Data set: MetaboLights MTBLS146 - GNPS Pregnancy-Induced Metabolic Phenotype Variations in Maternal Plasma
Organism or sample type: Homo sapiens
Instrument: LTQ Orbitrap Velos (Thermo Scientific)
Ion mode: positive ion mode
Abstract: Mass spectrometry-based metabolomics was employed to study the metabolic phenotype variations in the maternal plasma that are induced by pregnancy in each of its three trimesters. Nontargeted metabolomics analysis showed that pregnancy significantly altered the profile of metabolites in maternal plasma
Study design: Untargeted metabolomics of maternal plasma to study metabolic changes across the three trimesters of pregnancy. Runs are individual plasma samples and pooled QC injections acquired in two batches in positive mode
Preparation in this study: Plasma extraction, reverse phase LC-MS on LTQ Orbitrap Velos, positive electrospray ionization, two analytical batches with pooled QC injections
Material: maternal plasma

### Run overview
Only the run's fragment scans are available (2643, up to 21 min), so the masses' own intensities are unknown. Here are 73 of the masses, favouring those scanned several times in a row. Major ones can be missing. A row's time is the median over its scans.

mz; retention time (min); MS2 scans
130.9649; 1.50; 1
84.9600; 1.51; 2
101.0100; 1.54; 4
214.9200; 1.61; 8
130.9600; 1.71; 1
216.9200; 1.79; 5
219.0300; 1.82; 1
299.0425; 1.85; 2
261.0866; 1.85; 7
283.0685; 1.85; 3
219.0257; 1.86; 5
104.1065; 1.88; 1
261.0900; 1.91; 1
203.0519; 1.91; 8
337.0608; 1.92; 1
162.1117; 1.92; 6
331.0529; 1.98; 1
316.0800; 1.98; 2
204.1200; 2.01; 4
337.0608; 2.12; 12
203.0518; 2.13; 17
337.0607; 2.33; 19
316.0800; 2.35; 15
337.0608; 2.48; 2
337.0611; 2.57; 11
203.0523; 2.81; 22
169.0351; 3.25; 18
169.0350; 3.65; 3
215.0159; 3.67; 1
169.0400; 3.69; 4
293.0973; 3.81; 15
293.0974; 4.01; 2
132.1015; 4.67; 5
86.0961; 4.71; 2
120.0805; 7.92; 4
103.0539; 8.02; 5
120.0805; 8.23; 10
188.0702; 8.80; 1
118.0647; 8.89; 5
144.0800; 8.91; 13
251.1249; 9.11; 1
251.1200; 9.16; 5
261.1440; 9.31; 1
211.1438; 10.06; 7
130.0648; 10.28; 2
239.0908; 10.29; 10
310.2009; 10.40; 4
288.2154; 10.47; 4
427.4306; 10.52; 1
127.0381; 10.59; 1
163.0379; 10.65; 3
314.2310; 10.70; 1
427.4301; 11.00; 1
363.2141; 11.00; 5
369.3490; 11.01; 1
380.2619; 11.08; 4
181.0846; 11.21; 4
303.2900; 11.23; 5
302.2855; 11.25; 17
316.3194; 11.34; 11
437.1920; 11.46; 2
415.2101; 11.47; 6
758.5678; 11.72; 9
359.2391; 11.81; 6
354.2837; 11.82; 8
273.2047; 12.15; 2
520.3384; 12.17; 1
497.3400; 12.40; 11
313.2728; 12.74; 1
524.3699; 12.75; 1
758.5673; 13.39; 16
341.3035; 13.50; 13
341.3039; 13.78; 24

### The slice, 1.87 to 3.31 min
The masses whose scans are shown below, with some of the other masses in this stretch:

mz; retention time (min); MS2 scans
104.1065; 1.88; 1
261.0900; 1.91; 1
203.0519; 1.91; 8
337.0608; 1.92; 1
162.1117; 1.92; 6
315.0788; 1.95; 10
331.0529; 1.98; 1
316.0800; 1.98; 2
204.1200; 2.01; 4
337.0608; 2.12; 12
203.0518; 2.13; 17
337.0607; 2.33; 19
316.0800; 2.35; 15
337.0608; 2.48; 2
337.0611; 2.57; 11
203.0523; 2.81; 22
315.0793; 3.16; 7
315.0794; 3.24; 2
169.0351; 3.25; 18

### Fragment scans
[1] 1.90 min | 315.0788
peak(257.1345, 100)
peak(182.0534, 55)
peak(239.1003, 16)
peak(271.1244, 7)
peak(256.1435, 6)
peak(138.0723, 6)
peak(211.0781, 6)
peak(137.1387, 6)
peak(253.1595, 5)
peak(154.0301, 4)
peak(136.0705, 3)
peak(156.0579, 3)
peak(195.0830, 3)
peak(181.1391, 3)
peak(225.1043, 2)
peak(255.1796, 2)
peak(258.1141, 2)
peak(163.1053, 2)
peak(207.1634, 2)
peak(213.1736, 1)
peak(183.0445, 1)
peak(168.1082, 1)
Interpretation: The ion is C10H16N2NaO8+. A better scan would help confirm this. Much of the strong signal is not assigned to this ion.

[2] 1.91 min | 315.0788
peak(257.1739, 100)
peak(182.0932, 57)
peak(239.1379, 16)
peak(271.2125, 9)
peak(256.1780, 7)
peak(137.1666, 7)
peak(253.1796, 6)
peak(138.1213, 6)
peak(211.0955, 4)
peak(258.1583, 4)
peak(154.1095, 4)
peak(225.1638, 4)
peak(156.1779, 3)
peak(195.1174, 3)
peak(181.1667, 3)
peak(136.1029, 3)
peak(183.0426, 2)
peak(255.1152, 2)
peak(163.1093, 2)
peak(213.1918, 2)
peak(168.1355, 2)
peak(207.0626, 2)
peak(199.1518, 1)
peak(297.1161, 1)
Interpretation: Tentative composition C10H16N2NaO8+. A better scan would help confirm this. Much of the strong signal is not assigned to this ion.

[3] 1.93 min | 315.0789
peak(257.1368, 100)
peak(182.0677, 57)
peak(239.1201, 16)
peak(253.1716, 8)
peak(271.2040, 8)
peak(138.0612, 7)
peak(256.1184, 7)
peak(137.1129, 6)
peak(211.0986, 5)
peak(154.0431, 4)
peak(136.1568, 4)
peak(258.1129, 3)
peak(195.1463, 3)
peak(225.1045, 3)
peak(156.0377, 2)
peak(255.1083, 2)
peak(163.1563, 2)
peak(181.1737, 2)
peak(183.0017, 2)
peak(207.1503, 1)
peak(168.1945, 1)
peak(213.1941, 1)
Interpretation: Tentative composition C10H16N2NaO8+. A better scan would help confirm this. Much of the strong signal is not assigned to this ion.

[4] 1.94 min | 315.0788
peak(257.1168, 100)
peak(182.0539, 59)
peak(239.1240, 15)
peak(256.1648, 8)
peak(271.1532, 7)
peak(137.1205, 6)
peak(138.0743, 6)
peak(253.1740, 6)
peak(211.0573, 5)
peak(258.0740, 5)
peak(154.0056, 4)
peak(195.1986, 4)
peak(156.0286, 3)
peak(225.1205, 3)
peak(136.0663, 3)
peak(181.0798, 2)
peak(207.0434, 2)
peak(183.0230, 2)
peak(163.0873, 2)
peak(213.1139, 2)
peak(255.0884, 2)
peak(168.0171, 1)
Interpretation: Tentative composition C10H16N2NaO8+. A better scan would help confirm this. Much of the strong signal is not assigned to this ion.

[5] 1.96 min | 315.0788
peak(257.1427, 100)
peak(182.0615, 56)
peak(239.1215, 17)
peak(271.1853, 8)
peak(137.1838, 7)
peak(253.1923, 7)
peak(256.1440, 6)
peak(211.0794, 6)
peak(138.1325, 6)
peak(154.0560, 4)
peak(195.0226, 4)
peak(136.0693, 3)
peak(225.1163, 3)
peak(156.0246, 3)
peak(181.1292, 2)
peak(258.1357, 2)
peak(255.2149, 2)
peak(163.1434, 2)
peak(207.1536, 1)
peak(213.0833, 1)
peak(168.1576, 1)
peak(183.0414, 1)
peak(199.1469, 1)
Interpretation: Tentative composition C10H16N2NaO8+. A better scan would help confirm this. Much of the strong signal is not assigned to this ion.

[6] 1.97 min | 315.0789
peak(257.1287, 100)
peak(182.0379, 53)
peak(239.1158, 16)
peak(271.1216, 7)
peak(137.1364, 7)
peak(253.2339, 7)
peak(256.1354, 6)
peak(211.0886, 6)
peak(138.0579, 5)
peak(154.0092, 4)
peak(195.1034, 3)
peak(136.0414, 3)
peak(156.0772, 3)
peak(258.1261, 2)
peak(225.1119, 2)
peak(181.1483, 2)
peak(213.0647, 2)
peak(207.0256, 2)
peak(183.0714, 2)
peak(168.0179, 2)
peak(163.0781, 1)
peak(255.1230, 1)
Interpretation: Tentative composition C10H16N2NaO8+. Much of the strong signal is not assigned to this ion.

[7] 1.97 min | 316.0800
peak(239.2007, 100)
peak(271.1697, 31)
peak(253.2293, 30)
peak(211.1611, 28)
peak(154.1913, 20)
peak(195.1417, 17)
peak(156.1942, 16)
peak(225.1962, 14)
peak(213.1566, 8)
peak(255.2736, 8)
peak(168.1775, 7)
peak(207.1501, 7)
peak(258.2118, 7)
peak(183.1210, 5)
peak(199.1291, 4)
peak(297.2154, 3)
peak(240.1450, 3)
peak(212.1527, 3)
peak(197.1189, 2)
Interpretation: Tentative composition C10H16N2NaO8+. The selected precursor is its M+1 isotope peak.

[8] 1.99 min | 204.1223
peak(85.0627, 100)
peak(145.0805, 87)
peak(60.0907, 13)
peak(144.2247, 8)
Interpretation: Tentative composition C9H18NO4+. A better scan would help confirm this. Much of the strong signal is not assigned to this ion.

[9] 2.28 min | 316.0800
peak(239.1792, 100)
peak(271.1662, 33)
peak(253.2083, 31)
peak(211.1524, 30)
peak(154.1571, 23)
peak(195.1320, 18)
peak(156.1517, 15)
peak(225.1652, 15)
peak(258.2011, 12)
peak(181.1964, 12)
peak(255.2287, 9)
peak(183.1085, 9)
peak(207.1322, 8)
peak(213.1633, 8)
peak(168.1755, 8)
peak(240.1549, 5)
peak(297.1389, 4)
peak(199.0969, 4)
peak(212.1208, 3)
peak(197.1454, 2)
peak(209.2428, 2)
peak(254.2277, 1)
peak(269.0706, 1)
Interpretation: Tentative composition C10H16N2NaO8+. The selected precursor is its M+1 isotope peak.

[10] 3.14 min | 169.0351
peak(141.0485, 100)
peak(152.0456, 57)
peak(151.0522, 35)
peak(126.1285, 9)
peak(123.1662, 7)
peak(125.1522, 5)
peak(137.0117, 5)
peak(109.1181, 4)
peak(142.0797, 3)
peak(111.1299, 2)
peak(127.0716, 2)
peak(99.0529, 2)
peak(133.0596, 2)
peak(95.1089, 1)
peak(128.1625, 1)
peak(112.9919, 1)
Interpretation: The ion is C5H5N4O3+. A better scan would help confirm this. Much of the strong signal is not assigned to this ion.

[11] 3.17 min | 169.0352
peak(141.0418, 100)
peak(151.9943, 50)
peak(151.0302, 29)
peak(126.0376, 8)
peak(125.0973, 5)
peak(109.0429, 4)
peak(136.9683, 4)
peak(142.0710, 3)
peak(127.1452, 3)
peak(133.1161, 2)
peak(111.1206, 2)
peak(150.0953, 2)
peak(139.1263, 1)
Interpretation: Likely Uric acid, O=c1[nH]c(=O)c2[nH]c(O)nc2[nH]1 (C5H4N4O3, [M+H]+). A better scan would help confirm this.
Annotated peaks:
  141.0418 C4H5N4O2+
Chance of each structure for C5H4N4O3 [M+H]+:
  Uric acid, O=c1[nH]c(=O)c2[nH]c(O)nc2[nH]1, p=0.80
  other, p=0.20

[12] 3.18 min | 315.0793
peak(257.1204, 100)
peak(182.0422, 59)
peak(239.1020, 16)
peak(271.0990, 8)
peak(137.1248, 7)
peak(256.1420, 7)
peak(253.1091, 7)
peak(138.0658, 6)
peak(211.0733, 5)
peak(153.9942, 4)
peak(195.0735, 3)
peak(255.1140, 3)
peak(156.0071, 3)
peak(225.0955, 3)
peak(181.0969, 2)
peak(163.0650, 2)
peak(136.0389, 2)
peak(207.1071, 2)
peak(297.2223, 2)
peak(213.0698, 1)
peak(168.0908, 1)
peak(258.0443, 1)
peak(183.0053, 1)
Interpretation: Tentative composition C10H16N2NaO8+. Much of the strong signal is not assigned to this ion.

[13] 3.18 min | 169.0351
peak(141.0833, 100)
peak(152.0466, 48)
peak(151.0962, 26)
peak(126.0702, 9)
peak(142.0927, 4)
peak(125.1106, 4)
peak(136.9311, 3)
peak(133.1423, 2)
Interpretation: The ion is C5H5N4O3+. A better scan would help confirm this. Much of the strong signal is not assigned to this ion.

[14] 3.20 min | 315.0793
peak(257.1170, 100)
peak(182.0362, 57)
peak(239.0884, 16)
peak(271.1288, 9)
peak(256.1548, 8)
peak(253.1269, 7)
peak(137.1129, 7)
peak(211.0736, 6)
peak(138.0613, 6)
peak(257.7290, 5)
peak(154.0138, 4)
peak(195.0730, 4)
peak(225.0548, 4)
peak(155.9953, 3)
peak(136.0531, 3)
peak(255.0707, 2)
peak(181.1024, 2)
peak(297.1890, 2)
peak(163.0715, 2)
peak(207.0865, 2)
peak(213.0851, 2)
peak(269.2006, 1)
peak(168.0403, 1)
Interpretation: Tentative composition C10H16N2NaO8+. A better scan would help confirm this. Much of the strong signal is not assigned to this ion.

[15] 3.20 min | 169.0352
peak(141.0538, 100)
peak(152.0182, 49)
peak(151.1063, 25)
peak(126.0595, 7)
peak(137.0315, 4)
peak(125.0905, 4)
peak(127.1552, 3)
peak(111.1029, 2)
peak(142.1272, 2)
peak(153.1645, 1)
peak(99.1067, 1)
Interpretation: The ion is C5H5N4O3+. A better scan would help confirm this. Much of the strong signal is not assigned to this ion.

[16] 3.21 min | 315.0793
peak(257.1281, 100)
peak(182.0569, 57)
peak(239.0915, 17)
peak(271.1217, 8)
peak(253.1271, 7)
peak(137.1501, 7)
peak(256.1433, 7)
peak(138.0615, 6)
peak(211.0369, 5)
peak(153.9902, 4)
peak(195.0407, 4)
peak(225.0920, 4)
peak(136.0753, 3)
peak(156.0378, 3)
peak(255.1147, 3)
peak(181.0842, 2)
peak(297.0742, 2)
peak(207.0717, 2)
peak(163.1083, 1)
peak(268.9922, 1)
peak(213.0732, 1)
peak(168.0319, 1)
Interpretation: Tentative composition C10H16N2NaO8+. A better scan would help confirm this. Much of the strong signal is not assigned to this ion.

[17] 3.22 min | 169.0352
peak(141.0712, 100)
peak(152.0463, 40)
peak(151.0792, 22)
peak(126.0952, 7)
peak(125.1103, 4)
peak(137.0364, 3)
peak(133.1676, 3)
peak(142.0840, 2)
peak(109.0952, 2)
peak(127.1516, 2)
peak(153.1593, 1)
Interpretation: The ion is C5H5N4O3+. A better scan would help confirm this. Much of the strong signal is not assigned to this ion.

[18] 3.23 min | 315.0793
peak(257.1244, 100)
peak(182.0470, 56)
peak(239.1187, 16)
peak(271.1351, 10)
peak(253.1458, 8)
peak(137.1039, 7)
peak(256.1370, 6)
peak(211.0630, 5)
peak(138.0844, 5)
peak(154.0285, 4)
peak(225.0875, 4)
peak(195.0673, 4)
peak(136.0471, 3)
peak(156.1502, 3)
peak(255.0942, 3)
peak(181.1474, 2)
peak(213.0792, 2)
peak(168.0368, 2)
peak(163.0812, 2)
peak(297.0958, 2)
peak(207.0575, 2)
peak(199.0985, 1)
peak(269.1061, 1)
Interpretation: Tentative composition C10H16N2NaO8+. A better scan would help confirm this. Much of the strong signal is not assigned to this ion.

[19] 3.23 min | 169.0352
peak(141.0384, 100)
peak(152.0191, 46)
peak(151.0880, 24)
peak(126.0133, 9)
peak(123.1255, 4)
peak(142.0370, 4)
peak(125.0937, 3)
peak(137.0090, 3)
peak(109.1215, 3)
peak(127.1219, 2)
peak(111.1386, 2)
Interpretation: The ion is C5H5N4O3+. A better scan would help confirm this.

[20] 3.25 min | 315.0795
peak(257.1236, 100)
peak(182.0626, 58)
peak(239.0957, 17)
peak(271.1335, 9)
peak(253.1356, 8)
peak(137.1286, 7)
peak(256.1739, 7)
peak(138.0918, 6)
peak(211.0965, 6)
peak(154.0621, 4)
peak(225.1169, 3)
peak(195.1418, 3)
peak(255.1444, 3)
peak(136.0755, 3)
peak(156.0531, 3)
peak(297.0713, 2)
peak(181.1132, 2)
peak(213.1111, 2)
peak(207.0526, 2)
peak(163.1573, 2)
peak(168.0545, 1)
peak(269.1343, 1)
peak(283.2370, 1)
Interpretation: Tentative composition C10H16N2NaO8+. A better scan would help confirm this. Much of the strong signal is not assigned to this ion.

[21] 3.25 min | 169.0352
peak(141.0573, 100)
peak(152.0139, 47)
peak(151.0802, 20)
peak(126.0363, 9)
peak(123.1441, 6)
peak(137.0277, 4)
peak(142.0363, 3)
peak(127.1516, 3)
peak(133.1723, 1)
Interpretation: The ion is C5H5N4O3+. A better scan would help confirm this. Much of the strong signal is not assigned to this ion.

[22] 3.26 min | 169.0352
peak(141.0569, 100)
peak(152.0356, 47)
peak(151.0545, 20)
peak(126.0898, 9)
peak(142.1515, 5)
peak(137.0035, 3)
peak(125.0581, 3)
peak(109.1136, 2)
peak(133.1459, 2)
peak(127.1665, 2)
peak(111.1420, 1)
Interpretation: Tentative composition C5H5N4O3+. A better scan would help confirm this. Much of the strong signal is not assigned to this ion.

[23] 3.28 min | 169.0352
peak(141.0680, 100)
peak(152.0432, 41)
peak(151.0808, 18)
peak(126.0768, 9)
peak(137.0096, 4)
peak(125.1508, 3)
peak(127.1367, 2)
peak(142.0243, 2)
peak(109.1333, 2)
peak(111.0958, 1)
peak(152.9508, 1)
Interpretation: The ion is C5H5N4O3+. A better scan would help confirm this. Much of the strong signal is not assigned to this ion.

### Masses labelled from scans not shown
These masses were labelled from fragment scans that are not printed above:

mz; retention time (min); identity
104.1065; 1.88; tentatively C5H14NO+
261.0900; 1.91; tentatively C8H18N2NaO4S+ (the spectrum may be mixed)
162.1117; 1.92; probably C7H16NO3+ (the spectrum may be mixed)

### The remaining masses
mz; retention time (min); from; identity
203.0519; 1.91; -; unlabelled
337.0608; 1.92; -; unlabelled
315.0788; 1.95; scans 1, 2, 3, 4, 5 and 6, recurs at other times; probably C10H16N2NaO8+ (the spectrum may be mixed) (perhaps background, or a peak's tail)
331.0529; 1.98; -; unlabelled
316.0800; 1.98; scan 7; perhaps an isotope peak of C10H16N2NaO8+
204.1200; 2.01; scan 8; tentatively C9H18NO4+ (the spectrum may be mixed)
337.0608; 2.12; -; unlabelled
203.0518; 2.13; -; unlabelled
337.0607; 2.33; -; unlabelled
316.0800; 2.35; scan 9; perhaps an isotope peak of C10H16N2NaO8+
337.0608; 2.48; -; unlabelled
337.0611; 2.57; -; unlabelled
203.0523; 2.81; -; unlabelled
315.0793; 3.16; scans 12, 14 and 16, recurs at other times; tentatively C10H16N2NaO8+ (the spectrum may be mixed) (perhaps background, or a peak's tail)
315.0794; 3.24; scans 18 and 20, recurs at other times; tentatively C10H16N2NaO8+ (the spectrum may be mixed) (perhaps background, or a peak's tail)
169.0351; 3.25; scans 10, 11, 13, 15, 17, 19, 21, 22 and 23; likely Uric acid, C5H4N4O3 [M+H]+